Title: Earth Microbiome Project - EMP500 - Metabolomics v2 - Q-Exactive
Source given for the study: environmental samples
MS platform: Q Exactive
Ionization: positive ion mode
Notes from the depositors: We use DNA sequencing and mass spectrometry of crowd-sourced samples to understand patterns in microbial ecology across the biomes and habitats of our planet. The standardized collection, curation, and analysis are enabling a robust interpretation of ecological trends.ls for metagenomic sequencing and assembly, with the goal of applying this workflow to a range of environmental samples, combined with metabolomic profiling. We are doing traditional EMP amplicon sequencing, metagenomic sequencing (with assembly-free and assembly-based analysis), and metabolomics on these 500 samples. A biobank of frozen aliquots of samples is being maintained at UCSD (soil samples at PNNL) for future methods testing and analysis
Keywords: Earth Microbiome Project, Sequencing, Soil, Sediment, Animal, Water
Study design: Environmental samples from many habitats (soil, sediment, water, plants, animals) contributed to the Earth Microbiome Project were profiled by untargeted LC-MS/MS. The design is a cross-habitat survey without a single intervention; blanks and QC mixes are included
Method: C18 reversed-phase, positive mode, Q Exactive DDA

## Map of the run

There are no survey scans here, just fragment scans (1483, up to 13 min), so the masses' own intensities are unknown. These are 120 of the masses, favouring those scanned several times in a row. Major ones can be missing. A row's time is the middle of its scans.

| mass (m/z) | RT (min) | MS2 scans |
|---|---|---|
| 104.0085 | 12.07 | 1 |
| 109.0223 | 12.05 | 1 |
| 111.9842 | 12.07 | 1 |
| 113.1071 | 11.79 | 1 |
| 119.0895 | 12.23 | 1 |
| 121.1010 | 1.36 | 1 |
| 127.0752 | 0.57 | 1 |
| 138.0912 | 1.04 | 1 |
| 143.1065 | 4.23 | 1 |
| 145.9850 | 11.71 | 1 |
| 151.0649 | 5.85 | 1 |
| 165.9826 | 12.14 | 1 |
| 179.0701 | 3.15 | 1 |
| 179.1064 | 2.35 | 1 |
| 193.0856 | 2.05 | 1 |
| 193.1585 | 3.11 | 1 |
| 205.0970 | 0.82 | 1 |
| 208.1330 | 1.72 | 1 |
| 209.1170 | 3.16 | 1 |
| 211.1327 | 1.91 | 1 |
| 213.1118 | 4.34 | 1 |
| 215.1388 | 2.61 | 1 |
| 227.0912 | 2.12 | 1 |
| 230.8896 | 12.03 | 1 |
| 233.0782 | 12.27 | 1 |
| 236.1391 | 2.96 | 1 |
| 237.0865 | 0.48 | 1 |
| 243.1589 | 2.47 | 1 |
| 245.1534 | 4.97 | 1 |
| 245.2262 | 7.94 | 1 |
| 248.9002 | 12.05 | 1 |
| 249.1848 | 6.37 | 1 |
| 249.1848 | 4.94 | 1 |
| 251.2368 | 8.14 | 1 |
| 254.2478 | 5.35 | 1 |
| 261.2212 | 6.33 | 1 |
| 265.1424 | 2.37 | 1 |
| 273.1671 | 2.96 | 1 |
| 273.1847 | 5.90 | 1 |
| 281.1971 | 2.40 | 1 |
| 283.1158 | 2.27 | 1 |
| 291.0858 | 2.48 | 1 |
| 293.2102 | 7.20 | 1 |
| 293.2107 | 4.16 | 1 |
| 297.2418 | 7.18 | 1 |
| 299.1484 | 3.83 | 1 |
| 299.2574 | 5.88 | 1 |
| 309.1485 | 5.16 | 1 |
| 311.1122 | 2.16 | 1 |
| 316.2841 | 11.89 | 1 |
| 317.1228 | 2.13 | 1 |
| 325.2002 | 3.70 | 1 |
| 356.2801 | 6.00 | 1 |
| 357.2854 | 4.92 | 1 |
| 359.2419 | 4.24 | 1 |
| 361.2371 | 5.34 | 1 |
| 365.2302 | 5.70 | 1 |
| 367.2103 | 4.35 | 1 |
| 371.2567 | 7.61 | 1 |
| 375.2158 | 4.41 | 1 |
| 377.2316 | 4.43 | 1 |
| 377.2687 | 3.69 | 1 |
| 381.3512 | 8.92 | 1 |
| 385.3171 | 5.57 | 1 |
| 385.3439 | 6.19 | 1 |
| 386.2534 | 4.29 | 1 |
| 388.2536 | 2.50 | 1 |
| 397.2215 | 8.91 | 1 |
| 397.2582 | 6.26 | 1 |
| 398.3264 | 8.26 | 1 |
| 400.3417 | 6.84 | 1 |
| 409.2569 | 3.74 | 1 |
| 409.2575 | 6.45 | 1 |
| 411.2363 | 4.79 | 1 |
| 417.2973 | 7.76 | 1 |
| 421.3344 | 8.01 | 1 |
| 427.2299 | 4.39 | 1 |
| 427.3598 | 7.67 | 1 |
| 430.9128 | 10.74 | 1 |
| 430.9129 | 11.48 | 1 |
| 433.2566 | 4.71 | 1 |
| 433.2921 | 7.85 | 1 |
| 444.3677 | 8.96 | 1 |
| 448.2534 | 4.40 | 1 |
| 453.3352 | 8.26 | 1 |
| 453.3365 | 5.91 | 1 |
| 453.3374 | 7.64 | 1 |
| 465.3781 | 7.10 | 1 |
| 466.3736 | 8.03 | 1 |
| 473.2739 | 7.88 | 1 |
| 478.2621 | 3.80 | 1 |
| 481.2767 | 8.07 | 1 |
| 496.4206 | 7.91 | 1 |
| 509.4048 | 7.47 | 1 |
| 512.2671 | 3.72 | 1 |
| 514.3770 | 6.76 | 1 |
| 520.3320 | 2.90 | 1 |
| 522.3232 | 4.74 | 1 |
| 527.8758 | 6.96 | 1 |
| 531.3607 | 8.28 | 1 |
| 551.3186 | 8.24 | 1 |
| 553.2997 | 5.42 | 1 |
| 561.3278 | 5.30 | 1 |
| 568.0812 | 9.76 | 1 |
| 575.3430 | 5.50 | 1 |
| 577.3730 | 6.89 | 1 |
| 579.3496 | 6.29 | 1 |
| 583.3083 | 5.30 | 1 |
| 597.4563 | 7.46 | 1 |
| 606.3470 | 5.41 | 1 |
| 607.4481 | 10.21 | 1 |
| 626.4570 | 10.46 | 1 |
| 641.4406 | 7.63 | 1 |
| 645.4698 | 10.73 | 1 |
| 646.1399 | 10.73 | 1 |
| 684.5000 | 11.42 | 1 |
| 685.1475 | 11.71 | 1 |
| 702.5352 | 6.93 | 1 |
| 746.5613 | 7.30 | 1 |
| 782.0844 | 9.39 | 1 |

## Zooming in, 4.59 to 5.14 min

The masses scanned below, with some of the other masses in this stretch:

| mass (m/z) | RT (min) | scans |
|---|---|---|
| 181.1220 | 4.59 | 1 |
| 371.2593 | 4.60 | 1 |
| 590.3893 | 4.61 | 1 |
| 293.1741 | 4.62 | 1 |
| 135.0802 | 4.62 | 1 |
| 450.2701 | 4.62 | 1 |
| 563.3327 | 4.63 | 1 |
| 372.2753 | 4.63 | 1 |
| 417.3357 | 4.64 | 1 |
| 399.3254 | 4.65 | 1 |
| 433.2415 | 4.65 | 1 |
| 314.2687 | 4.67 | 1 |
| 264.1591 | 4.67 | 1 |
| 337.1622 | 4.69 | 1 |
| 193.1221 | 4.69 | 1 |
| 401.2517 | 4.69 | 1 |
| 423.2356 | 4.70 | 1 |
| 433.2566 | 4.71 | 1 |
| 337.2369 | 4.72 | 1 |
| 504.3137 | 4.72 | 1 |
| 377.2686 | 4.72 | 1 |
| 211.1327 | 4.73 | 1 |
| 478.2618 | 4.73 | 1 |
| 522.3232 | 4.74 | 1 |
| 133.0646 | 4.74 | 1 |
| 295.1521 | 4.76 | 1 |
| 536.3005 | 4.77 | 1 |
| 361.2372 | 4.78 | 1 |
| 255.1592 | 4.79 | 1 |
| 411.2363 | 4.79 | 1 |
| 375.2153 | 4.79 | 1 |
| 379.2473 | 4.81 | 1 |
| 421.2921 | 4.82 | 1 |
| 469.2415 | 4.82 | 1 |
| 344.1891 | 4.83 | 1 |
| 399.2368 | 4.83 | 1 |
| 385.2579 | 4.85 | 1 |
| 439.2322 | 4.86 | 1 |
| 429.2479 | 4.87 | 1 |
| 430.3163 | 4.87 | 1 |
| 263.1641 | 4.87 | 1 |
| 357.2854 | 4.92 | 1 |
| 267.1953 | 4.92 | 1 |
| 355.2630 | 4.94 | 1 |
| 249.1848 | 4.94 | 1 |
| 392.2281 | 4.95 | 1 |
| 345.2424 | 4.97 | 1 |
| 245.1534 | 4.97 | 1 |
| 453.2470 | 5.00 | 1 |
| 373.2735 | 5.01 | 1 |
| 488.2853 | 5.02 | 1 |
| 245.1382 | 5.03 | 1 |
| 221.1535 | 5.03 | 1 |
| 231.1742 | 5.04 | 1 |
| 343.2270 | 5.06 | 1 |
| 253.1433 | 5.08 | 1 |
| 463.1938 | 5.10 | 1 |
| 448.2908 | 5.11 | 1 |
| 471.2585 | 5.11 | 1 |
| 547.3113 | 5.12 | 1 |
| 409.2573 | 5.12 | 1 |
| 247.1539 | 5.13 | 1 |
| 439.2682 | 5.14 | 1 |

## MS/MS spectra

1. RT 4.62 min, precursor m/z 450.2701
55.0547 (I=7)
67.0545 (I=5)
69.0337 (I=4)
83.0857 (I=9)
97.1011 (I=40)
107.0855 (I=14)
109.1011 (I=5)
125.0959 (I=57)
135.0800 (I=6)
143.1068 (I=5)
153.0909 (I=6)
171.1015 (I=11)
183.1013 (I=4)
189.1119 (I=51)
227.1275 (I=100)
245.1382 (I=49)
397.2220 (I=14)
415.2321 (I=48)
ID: Ion formula probably C21H40NO9+.
Peak assignments: m/z 55.0547 C4H7+ | m/z 67.0545 C5H7+ | m/z 69.0337 C4H5O+ | m/z 83.0857 C6H11+ | m/z 97.1011 C7H13+ | m/z 107.0855 C8H11+ | m/z 109.1011 C8H13+ | m/z 125.0959 C8H13O+ | m/z 135.0800 C9H11O+ | m/z 143.1068 C8H15O2+ | m/z 153.0909 C9H13O2+ | m/z 171.1015 C9H15O3+ | m/z 183.1013 C10H15O3+ | m/z 189.1119 C9H17O4+ | m/z 227.1275 C12H19O4+ | m/z 245.1382 C12H21O5+ | m/z 397.2220 C21H33O7+ loss of 2 H2O + NH3 | m/z 415.2321 C21H35O8+ loss of H2O + NH3

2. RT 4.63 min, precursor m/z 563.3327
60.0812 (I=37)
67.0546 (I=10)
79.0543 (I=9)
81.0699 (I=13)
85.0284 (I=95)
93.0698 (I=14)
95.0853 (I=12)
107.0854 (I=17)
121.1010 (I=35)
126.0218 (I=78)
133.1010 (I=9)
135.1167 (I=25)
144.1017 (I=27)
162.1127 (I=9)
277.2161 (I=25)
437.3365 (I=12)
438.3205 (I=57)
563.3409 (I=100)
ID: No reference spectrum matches. No confident formula. By mass alone: 162.1127 C7H16NO3+, 144.1017 C7H14NO2+, 135.1167 C10H15+, 133.1010 C10H13+, 107.0854 C8H11+, 95.0853 C7H11+, 93.0698 C7H9+, 85.0284 C4H5O2+, 81.0699 C6H9+, 79.0543 C6H7+, 67.0546 C5H7+, 60.0812 C3H10N+.

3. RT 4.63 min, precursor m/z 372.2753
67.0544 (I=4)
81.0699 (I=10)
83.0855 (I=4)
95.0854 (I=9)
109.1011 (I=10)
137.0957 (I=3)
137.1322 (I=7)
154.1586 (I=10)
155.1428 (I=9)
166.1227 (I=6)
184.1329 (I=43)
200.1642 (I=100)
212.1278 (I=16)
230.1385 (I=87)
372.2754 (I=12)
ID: Ion formula probably C20H38NO5+. (p = 0.63).
Peak assignments: m/z 67.0544 C5H7+ | m/z 81.0699 C6H9+ | m/z 83.0855 C6H11+ | m/z 95.0854 C7H11+ | m/z 109.1011 C8H13+ | m/z 137.1322 C10H17+ | m/z 154.1586 C10H20N+ | m/z 155.1428 C10H19O+ | m/z 166.1227 C10H16NO+ | m/z 184.1329 C10H18NO2+ loss of C10H20O3 | m/z 200.1642 C11H22NO2+ loss of C9H16O3 | m/z 212.1278 C11H18NO3+ loss of C9H20O2 | m/z 230.1385 C11H20NO4+ loss of C9H18O | m/z 372.2754 precursor

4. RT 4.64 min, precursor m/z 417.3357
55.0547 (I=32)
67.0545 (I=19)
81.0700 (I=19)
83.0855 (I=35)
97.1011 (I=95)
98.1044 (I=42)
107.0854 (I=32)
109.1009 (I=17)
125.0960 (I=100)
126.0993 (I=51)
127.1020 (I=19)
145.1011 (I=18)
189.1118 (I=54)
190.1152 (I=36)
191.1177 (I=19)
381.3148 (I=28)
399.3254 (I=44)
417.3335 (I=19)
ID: The ion is C27H45O3+. (p = 0.98). Likely class: Steroids and steroid derivatives.
Peak assignments: m/z 55.0547 C4H7+ | m/z 67.0545 C5H7+ | m/z 81.0700 C6H9+ | m/z 83.0855 C6H11+ | m/z 97.1011 C7H13+ | m/z 107.0854 C8H11+ | m/z 109.1009 C8H13+ | m/z 125.0960 C8H13O+ | m/z 145.1011 C11H13+ | m/z 381.3148 C27H41O+ loss of 2 H2O | m/z 399.3254 C27H43O2+ loss of H2O | m/z 417.3335 precursor

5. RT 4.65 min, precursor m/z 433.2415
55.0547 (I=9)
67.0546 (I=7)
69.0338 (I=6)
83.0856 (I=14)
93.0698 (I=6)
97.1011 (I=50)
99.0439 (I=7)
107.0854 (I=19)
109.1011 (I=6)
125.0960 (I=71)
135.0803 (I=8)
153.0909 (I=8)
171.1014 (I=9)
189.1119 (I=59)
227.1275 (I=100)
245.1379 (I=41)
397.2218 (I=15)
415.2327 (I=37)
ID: Ion formula probably C21H37O9+.
Peak assignments: m/z 55.0547 C4H7+ | m/z 67.0546 C5H7+ | m/z 69.0338 C4H5O+ | m/z 83.0856 C6H11+ | m/z 93.0698 C7H9+ | m/z 97.1011 C7H13+ | m/z 99.0439 C5H7O2+ | m/z 107.0854 C8H11+ | m/z 109.1011 C8H13+ | m/z 125.0960 C8H13O+ | m/z 135.0803 C9H11O+ | m/z 153.0909 C9H13O2+ | m/z 171.1014 C9H15O3+ | m/z 189.1119 C9H17O4+ | m/z 227.1275 C12H19O4+ | m/z 245.1379 C12H21O5+ loss of C9H16O4 | m/z 397.2218 C21H33O7+ loss of 2 H2O | m/z 415.2327 C21H35O8+ loss of H2O

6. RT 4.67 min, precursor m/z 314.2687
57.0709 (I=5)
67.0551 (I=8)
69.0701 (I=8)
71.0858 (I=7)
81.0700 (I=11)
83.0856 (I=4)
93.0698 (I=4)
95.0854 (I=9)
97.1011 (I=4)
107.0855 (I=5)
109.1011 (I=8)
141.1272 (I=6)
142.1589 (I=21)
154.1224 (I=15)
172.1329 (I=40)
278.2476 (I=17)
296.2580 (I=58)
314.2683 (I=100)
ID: The ion is C18H36NO3+. (p = 0.99).
Peak assignments: m/z 67.0551 C5H7+ | m/z 69.0701 C5H9+ | m/z 71.0858 C5H11+ | m/z 81.0700 C6H9+ | m/z 83.0856 C6H11+ | m/z 93.0698 C7H9+ | m/z 95.0854 C7H11+ | m/z 97.1011 C7H13+ | m/z 107.0855 C8H11+ | m/z 109.1011 C8H13+ | m/z 141.1272 C9H17O+ loss of C9H19NO2 | m/z 142.1589 C9H20N+ loss of C9H16O3 | m/z 154.1224 C9H16NO+ loss of C9H20O2 | m/z 172.1329 C9H18NO2+ loss of C9H18O | m/z 278.2476 C18H32NO+ loss of 2 H2O | m/z 296.2580 C18H34NO2+ loss of H2O | m/z 314.2683 precursor

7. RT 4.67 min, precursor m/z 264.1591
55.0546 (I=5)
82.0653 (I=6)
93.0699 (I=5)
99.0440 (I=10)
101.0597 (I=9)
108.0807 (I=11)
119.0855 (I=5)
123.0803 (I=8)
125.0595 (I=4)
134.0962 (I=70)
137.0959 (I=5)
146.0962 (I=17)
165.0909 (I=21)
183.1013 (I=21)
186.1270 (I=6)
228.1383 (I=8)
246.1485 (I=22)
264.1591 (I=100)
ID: The ion is C15H22NO3+. (p = 0.99).
Peak assignments: m/z 55.0546 C4H7+ | m/z 82.0653 C5H8N+ loss of C10H14O3 | m/z 93.0699 C7H9+ loss of C8H13NO3 | m/z 99.0440 C5H7O2+ loss of C10H15NO | m/z 101.0597 C5H9O2+ loss of C10H13NO | m/z 108.0807 C7H10N+ loss of C8H12O3 | m/z 119.0855 C9H11+ loss of C6H11NO3 | m/z 123.0803 C8H11O+ loss of C7H11NO2 | m/z 125.0595 C7H9O2+ loss of C8H13NO | m/z 134.0962 C9H12N+ loss of C6H10O3 | m/z 137.0959 C9H13O+ loss of C6H9NO2 | m/z 146.0962 C10H12N+ loss of C5H10O3 | m/z 165.0909 C10H13O2+ loss of C5H9NO | m/z 183.1013 C10H15O3+ loss of C5H7N | m/z 186.1270 C13H16N+ loss of C2H6O3 | m/z 228.1383 C15H18NO+ loss of 2 H2O | m/z 246.1485 C15H20NO2+ loss of H2O | m/z 264.1591 precursor

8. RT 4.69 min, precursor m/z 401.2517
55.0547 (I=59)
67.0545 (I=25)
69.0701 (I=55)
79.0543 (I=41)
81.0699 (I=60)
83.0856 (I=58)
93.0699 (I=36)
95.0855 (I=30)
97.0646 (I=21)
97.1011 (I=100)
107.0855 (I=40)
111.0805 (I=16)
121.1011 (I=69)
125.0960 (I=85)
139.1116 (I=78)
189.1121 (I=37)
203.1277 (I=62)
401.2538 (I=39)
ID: C21H37O7+; most likely C21H36O7 as [M+H]+. No structure assigned. (p = 0.78).
Peak assignments: m/z 55.0547 C4H7+ | m/z 67.0545 C5H7+ | m/z 69.0701 C5H9+ | m/z 79.0543 C6H7+ | m/z 81.0699 C6H9+ | m/z 83.0856 C6H11+ | m/z 93.0699 C7H9+ | m/z 95.0855 C7H11+ | m/z 97.0646 C6H9O+ | m/z 97.1011 C7H13+ | m/z 107.0855 C8H11+ | m/z 111.0805 C7H11O+ | m/z 125.0960 C8H13O+ | m/z 139.1116 C9H15O+ | m/z 189.1121 C9H17O4+ | m/z 203.1277 C10H19O4+ loss of C11H18O3 | m/z 401.2538 precursor
Chance of each structure for C21H36O7 [M+H]+: Bonactin, CCC(O)CC1CCC(C(C)C(=O)OC(C)CC2CCC(C(C)C(=O)O)O2)O1 10% | not listed 90%

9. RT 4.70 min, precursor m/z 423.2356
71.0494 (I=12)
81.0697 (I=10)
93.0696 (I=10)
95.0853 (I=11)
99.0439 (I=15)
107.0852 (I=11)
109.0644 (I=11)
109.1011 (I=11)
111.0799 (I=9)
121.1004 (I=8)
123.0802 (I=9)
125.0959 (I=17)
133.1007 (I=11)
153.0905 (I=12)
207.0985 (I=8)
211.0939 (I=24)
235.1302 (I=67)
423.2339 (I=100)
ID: C21H36NaO7+; most likely C21H36O7 as [M+Na]+. No structure assigned. (p = 0.90).
Peak assignments: m/z 71.0494 C4H7O+ | m/z 81.0697 C6H9+ | m/z 93.0696 C7H9+ | m/z 95.0853 C7H11+ | m/z 99.0439 C5H7O2+ | m/z 107.0852 C8H11+ | m/z 109.0644 C7H9O+ | m/z 109.1011 C8H13+ | m/z 111.0799 C7H11O+ | m/z 123.0802 C8H11O+ | m/z 125.0959 C8H13O+ | m/z 133.1007 C10H13+ | m/z 153.0905 C9H13O2+ | m/z 207.0985 C10H16NaO3+ | m/z 211.0939 C9H16NaO4+ | m/z 235.1302 C12H20NaO3+ loss of C9H16O4 | m/z 423.2339 precursor

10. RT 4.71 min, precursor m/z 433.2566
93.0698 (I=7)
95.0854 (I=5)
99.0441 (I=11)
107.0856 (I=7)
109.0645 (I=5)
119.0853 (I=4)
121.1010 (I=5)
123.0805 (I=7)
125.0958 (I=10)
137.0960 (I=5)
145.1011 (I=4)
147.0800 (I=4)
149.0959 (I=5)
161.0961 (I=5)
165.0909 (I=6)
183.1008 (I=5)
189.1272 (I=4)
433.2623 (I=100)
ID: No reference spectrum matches. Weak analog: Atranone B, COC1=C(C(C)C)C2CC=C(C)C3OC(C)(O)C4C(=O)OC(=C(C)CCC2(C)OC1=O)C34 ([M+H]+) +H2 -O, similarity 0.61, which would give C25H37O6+. Candidate ion formulas, none certain: C23H38NaO6+, score 0.23. By mass alone: 165.0909 C10H13O2+, 149.0959 C10H13O+, 145.1011 C11H13+, 137.0960 C9H13O+, 125.0958 C8H13O+, 123.0805 C8H11O+, 119.0853 C9H11+, 109.0645 C7H9O+, 107.0856 C8H11+, 99.0441 C5H7O2+, 95.0854 C7H11+, 93.0698 C7H9+.

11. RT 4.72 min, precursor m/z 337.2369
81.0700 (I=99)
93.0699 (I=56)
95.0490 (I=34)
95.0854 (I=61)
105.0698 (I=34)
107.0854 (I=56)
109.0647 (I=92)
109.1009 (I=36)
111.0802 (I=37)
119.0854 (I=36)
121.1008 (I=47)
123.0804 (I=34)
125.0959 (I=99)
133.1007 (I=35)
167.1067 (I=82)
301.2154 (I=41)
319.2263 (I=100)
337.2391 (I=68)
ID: The ion is C20H33O4+. (p = 1.00).
Peak assignments: m/z 81.0700 C6H9+ | m/z 93.0699 C7H9+ | m/z 95.0490 C6H7O+ | m/z 95.0854 C7H11+ | m/z 105.0698 C8H9+ | m/z 107.0854 C8H11+ | m/z 109.0647 C7H9O+ | m/z 109.1009 C8H13+ | m/z 111.0802 C7H11O+ | m/z 119.0854 C9H11+ | m/z 123.0804 C8H11O+ | m/z 125.0959 C8H13O+ | m/z 133.1007 C10H13+ | m/z 167.1067 C10H15O2+ loss of C10H18O2 | m/z 301.2154 C20H29O2+ loss of 2 H2O | m/z 319.2263 C20H31O3+ loss of H2O | m/z 337.2391 precursor

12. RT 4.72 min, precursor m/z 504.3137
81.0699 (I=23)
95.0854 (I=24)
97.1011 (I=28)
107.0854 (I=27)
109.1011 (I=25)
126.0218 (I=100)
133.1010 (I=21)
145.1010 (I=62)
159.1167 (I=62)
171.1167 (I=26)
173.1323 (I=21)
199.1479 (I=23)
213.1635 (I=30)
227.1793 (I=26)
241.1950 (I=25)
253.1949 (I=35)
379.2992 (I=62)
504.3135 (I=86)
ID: Formula only (level 4): ion C29H46NO4S+; adduct uncertain.
Peak assignments: m/z 81.0699 C6H9+ | m/z 95.0854 C7H11+ | m/z 97.1011 C7H13+ | m/z 107.0854 C8H11+ | m/z 109.1011 C8H13+ | m/z 126.0218 C2H8NO3S+ | m/z 133.1010 C10H13+ | m/z 145.1010 C11H13+ | m/z 159.1167 C12H15+ | m/z 171.1167 C13H15+ | m/z 173.1323 C13H17+ | m/z 199.1479 C15H19+ | m/z 213.1635 C16H21+ | m/z 227.1793 C17H23+ | m/z 241.1950 C18H25+ | m/z 253.1949 C19H25+ | m/z 379.2992 C27H39O+ loss of C2H7NO3S | m/z 504.3135 precursor

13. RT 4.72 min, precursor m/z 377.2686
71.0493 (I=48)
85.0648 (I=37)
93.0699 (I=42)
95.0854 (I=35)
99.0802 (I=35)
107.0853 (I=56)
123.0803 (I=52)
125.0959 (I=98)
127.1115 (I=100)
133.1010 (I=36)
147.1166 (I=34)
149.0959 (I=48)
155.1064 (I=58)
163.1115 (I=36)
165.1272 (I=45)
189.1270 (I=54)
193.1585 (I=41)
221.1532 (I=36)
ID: The ion is C23H37O4+. Another ion of the same compound would help confirm this. (p = 0.97).
Peak assignments: m/z 71.0493 C4H7O+ | m/z 85.0648 C5H9O+ | m/z 93.0699 C7H9+ | m/z 95.0854 C7H11+ | m/z 99.0802 C6H11O+ | m/z 107.0853 C8H11+ | m/z 123.0803 C8H11O+ | m/z 125.0959 C8H13O+ | m/z 127.1115 C8H15O+ | m/z 133.1010 C10H13+ | m/z 147.1166 C11H15+ | m/z 149.0959 C10H13O+ | m/z 155.1064 C9H15O2+ | m/z 163.1115 C11H15O+ | m/z 165.1272 C11H17O+ | m/z 189.1270 C13H17O+ loss of C10H20O3 | m/z 193.1585 C13H21O+ loss of C10H16O3 | m/z 221.1532 C14H21O2+ loss of C9H16O2

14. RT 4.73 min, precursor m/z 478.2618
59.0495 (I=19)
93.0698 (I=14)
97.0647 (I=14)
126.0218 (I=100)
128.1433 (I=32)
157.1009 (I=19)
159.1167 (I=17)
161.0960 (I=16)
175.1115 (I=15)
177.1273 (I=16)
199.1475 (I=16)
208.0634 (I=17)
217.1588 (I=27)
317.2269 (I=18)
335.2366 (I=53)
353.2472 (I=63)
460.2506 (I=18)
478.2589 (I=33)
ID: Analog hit: taurohyocholic acid | CC(CCC(=O)NCCS(=O)(=O)O)C1CCC2C3C(O)C(O)C4CC(O)CCC4(C)C3CCC12C | [M+H-2H2O]+ | delta -2.0157 | -H2. Ion formula C26H40NO5S+. Treat the relationship as a lead only.
Peak assignments: m/z 93.0698 C7H9+ | m/z 126.0218 C2H8NO3S+ | m/z 157.1009 C12H13+ | m/z 159.1167 C12H15+ | m/z 161.0960 C11H13O+ | m/z 175.1115 C12H15O+ | m/z 177.1273 C12H17O+ | m/z 199.1475 C15H19+ | m/z 208.0634 C7H14NO4S+ | m/z 317.2269 C24H29+ | m/z 335.2366 C24H31O+ | m/z 353.2472 C24H33O2+ loss of C2H7NO3S | m/z 460.2506 C26H38NO4S+ loss of H2O | m/z 478.2589 precursor

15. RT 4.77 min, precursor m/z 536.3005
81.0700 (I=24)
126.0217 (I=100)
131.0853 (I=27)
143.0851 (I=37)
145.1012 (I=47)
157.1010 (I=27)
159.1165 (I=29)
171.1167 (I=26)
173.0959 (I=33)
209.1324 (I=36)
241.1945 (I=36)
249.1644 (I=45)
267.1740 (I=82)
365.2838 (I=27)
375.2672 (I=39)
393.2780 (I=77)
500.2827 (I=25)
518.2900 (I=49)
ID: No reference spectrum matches. No confident formula. Mass differences fit H2O to 518.2900. By mass alone: 171.1167 C13H15+, 159.1165 C12H15+, 157.1010 C12H13+, 145.1012 C11H13+, 143.0851 C11H11+, 131.0853 C10H11+, 81.0700 C6H9+.

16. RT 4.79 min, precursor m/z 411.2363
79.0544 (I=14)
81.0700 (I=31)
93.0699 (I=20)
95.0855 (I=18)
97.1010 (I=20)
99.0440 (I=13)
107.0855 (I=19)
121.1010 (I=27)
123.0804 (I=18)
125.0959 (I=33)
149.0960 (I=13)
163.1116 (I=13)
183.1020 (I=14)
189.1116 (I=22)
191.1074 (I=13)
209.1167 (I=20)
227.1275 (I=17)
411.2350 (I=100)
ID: Ion formula probably C20H36NaO7+. Another ion of the same compound would help confirm this. (p = 0.78).
Peak assignments: m/z 79.0544 C6H7+ | m/z 81.0700 C6H9+ | m/z 93.0699 C7H9+ | m/z 95.0855 C7H11+ | m/z 97.1010 C7H13+ | m/z 99.0440 C5H7O2+ | m/z 107.0855 C8H11+ | m/z 123.0804 C8H11O+ | m/z 125.0959 C8H13O+ | m/z 149.0960 C10H13O+ | m/z 163.1116 C11H15O+ | m/z 183.1020 C10H15O3+ | m/z 189.1116 C9H17O4+ | m/z 191.1074 C12H15O2+ | m/z 209.1167 C12H17O3+ | m/z 227.1275 C12H19O4+ loss of C8H17NaO3 | m/z 411.2350 precursor

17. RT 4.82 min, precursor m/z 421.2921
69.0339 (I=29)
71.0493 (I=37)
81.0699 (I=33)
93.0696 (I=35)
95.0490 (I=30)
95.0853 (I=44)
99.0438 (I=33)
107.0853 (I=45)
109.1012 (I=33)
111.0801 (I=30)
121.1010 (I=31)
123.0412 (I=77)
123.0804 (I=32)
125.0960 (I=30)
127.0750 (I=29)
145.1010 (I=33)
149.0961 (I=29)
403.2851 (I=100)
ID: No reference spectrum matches. No confident formula. By mass alone: 149.0961 C10H13O+, 145.1010 C11H13+, 127.0750 C7H11O2+, 125.0960 C8H13O+, 123.0804 C8H11O+, 111.0801 C7H11O+, 109.1012 C8H13+, 107.0853 C8H11+, 99.0438 C5H7O2+, 95.0853 C7H11+, 95.0490 C6H7O+, 93.0696 C7H9+, 81.0699 C6H9+, 71.0493 C4H7O+, 69.0339 C4H5O+.

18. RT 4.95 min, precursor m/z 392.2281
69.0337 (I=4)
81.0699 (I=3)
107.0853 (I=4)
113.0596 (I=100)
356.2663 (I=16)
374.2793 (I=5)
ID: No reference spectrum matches. Candidate ion formulas, none certain: C18H34NO8+, score 0.44. By mass alone: 113.0596 C6H9O2+.

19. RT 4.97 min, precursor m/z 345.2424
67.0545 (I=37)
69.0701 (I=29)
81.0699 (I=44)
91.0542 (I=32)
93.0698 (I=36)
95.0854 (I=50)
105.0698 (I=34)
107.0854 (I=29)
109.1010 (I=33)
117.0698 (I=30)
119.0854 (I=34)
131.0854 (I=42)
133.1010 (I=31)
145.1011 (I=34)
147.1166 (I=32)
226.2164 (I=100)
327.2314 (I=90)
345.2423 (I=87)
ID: The ion is C22H33O3+. (p = 1.00).
Peak assignments: m/z 67.0545 C5H7+ | m/z 69.0701 C5H9+ | m/z 81.0699 C6H9+ | m/z 91.0542 C7H7+ | m/z 93.0698 C7H9+ | m/z 95.0854 C7H11+ | m/z 105.0698 C8H9+ | m/z 107.0854 C8H11+ | m/z 109.1010 C8H13+ | m/z 117.0698 C9H9+ | m/z 119.0854 C9H11+ | m/z 131.0854 C10H11+ | m/z 133.1010 C10H13+ | m/z 145.1011 C11H13+ | m/z 147.1166 C11H15+ loss of C11H18O3 | m/z 327.2314 C22H31O2+ loss of H2O | m/z 345.2423 precursor

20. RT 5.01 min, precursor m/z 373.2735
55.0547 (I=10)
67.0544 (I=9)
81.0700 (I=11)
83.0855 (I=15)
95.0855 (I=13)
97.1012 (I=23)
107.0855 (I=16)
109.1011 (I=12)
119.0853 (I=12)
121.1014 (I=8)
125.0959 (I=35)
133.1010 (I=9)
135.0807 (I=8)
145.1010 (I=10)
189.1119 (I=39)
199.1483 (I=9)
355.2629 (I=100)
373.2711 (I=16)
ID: Likely cholic acid, CC(CCC(=O)O)C1CCC2C3C(O)CC4CC(O)CCC4(C)C3CC(O)C12C or a close isomer (C24H40O5, [M+H-2H2O]+). (p = 0.84).
Peak assignments: m/z 55.0547 C4H7+ | m/z 67.0544 C5H7+ | m/z 81.0700 C6H9+ | m/z 83.0855 C6H11+ | m/z 95.0855 C7H11+ | m/z 97.1012 C7H13+ | m/z 107.0855 C8H11+ | m/z 109.1011 C8H13+ | m/z 119.0853 C9H11+ | m/z 125.0959 C8H13O+ | m/z 133.1010 C10H13+ | m/z 135.0807 C9H11O+ | m/z 145.1010 C11H13+ | m/z 199.1483 C15H19+ loss of C9H18O3 | m/z 355.2629 C24H35O2+ loss of H2O | m/z 373.2711 precursor

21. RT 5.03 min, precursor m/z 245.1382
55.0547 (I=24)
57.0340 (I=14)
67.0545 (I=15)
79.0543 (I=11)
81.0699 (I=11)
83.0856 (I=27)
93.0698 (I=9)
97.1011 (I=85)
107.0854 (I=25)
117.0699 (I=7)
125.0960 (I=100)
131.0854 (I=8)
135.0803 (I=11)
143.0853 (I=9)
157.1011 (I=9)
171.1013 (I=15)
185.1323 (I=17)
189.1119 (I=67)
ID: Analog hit: Diethyl 2-methyl-3-oxosuccinate | CCOC(=O)C(=O)C(C)C(=O)OCC | [M+H]+ | delta +42.0470 | +C3H6. Likely C12H20O5, observed as [M+H]+. Treat the relationship as a lead only.
Peak assignments: m/z 55.0547 C4H7+ loss of C8H14O5 | m/z 57.0340 C3H5O+ loss of C9H16O4 | m/z 67.0545 C5H7+ loss of C7H14O5 | m/z 79.0543 C6H7+ loss of C6H14O5 | m/z 81.0699 C6H9+ loss of C6H12O5 | m/z 83.0856 C6H11+ loss of C6H10O5 | m/z 93.0698 C7H9+ loss of C5H12O5 | m/z 97.1011 C7H13+ loss of C5H8O5 | m/z 107.0854 C8H11+ loss of C4H10O5 | m/z 125.0960 C8H13O+ loss of C4H8O4 | m/z 135.0803 C9H11O+ | m/z 171.1013 C9H15O3+ loss of C3H6O2 | m/z 189.1119 C9H17O4+ loss of C3H4O

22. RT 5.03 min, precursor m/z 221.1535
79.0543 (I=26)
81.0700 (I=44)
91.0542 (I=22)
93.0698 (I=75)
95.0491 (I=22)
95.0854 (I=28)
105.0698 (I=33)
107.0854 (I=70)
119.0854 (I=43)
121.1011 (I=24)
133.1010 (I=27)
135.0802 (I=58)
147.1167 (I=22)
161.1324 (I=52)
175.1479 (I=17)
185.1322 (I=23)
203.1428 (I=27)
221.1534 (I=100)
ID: The ion is C14H21O2+. (p = 1.00).
Peak assignments: m/z 79.0543 C6H7+ loss of C8H14O2 | m/z 81.0700 C6H9+ loss of C8H12O2 | m/z 91.0542 C7H7+ loss of C7H14O2 | m/z 93.0698 C7H9+ loss of C7H12O2 | m/z 95.0491 C6H7O+ loss of C8H14O | m/z 95.0854 C7H11+ loss of C7H10O2 | m/z 105.0698 C8H9+ loss of C6H12O2 | m/z 107.0854 C8H11+ loss of C6H10O2 | m/z 119.0854 C9H11+ loss of C5H10O2 | m/z 133.1010 C10H13+ loss of C4H8O2 | m/z 135.0802 C9H11O+ loss of C5H10O | m/z 147.1167 C11H15+ loss of C3H6O2 | m/z 161.1324 C12H17+ loss of C2H4O2 | m/z 175.1479 C13H19+ loss of CH2O2 | m/z 185.1322 C14H17+ loss of 2 H2O | m/z 203.1428 C14H19O+ loss of H2O | m/z 221.1534 precursor

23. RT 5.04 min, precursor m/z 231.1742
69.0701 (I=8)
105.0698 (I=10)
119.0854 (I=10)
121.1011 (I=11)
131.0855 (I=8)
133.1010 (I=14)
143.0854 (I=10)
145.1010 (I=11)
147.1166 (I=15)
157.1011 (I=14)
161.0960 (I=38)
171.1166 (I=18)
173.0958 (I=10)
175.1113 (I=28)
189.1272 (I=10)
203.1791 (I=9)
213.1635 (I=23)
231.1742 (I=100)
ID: The ion is C16H23O+. (p = 1.00).
Peak assignments: m/z 69.0701 C5H9+ loss of C11H14O | m/z 105.0698 C8H9+ loss of C8H14O | m/z 119.0854 C9H11+ loss of C7H12O | m/z 131.0855 C10H11+ loss of C6H12O | m/z 133.1010 C10H13+ loss of C6H10O | m/z 143.0854 C11H11+ loss of C5H12O | m/z 145.1010 C11H13+ loss of C5H10O | m/z 147.1166 C11H15+ loss of C5H8O | m/z 157.1011 C12H13+ loss of C4H10O | m/z 161.0960 C11H13O+ loss of C5H10 | m/z 171.1166 C13H15+ loss of C3H8O | m/z 173.0958 C12H13O+ loss of C4H10 | m/z 175.1113 C12H15O+ loss of C4H8 | m/z 189.1272 C13H17O+ loss of C3H6 | m/z 203.1791 C15H23+ loss of CO | m/z 213.1635 C16H21+ loss of H2O | m/z 231.1742 precursor

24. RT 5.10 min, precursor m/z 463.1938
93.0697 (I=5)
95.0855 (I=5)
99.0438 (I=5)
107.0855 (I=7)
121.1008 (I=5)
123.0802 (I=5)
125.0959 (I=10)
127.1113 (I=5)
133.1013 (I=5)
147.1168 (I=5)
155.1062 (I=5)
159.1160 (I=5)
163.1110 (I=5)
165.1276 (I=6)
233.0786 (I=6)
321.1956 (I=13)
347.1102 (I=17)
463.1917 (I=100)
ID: Ion formula probably C22H32NaO9+. (p = 0.54).
Peak assignments: m/z 93.0697 C7H9+ | m/z 95.0855 C7H11+ | m/z 99.0438 C5H7O2+ | m/z 107.0855 C8H11+ | m/z 123.0802 C8H11O+ | m/z 125.0959 C8H13O+ | m/z 127.1113 C8H15O+ | m/z 133.1013 C10H13+ | m/z 147.1168 C11H15+ | m/z 155.1062 C9H15O2+ | m/z 159.1160 C12H15+ | m/z 163.1110 C11H15O+ | m/z 165.1276 C11H17O+ | m/z 233.0786 C11H14NaO4+ | m/z 347.1102 C16H20NaO7+ loss of C6H12O2 | m/z 463.1917 precursor

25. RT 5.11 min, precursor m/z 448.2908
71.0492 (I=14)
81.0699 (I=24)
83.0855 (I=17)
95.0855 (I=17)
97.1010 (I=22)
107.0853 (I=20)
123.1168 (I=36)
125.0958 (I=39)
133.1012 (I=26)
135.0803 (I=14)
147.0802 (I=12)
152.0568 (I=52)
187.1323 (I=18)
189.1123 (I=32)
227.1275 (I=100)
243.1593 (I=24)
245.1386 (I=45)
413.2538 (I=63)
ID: Ion formula probably C22H42NO8+.
Peak assignments: m/z 71.0492 C4H7O+ | m/z 81.0699 C6H9+ | m/z 83.0855 C6H11+ | m/z 95.0855 C7H11+ | m/z 97.1010 C7H13+ | m/z 107.0853 C8H11+ | m/z 123.1168 C9H15+ | m/z 125.0958 C8H13O+ | m/z 133.1012 C10H13+ | m/z 135.0803 C9H11O+ | m/z 147.0802 C10H11O+ | m/z 187.1323 C10H19O3+ | m/z 189.1123 C9H17O4+ | m/z 227.1275 C12H19O4+ | m/z 243.1593 C13H23O4+ | m/z 245.1386 C12H21O5+ | m/z 413.2538 C22H37O7+ loss of H2O + NH3

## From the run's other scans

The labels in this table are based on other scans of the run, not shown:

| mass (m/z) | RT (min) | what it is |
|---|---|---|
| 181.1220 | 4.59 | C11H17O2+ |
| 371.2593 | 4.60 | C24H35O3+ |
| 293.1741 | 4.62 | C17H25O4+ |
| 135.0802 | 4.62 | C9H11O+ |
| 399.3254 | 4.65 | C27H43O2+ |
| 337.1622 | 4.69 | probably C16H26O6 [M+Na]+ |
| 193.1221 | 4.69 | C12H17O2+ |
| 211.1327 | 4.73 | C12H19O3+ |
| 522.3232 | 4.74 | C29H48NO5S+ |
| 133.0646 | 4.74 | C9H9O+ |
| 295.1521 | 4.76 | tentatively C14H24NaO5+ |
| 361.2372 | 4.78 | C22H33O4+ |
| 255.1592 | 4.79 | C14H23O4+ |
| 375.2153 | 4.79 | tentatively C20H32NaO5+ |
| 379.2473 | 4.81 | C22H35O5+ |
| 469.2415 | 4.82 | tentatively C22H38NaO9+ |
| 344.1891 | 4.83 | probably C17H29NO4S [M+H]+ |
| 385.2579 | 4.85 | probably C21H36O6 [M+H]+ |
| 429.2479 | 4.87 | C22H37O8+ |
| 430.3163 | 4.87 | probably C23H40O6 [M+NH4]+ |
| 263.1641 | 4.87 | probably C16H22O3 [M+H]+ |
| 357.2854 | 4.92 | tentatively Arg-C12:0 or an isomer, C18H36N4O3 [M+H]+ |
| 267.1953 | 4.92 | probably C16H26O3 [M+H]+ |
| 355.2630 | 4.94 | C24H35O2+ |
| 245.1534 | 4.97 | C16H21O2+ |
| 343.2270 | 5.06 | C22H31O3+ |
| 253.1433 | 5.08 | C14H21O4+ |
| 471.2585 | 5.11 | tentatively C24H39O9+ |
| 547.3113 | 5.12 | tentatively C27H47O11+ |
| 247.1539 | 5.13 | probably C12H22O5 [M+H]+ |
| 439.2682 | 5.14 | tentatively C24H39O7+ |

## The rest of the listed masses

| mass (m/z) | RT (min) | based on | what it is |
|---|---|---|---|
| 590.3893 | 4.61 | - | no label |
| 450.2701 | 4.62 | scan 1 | tentatively C21H40NO9+ |
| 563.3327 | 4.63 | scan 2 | no label |
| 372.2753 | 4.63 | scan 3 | tentatively C20H38NO5+ |
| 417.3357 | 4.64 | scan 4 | C27H45O3+ |
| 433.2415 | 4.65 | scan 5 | tentatively C21H37O9+ |
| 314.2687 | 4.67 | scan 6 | C18H36NO3+ |
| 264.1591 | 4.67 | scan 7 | C15H22NO3+ |
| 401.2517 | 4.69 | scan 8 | probably C21H36O7 [M+H]+ |
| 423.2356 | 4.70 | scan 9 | probably C21H36O7 [M+Na]+ |
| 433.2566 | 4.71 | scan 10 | no label |
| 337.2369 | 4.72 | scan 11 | C20H33O4+ |
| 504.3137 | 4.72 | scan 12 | C29H46NO4S+ |
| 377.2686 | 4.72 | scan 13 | probably C23H37O4+ |
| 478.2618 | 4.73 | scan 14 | C26H40NO5S+ |
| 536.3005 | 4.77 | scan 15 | no label |
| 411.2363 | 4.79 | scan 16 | tentatively C20H36NaO7+ |
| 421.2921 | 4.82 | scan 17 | no label |
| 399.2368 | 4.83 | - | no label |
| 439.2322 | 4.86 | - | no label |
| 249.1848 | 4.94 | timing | probably [M+H-H2O]+ of the molecule that gives 267.1953 (C16H26O3) |
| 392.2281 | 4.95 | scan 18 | no label |
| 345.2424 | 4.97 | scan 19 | C22H33O3+ |
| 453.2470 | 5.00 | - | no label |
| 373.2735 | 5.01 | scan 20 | likely cholic acid or an isomer, C24H40O5 [M+H-2H2O]+ |
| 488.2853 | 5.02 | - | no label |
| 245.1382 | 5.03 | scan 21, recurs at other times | probably C12H20O5 [M+H]+ (perhaps background, or a peak's tail) |
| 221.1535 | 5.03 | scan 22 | C14H21O2+ |
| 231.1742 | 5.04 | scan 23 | C16H23O+ |
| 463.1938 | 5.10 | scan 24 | tentatively C22H32NaO9+ |
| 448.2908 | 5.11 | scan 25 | tentatively C22H42NO8+ |
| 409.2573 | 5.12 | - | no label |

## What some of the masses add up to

- At 4.92 min, 2 masses probably come from one molecule, C16H26O3: 267.1953 [M+H]+ and 249.1848 [M+H-H2O]+.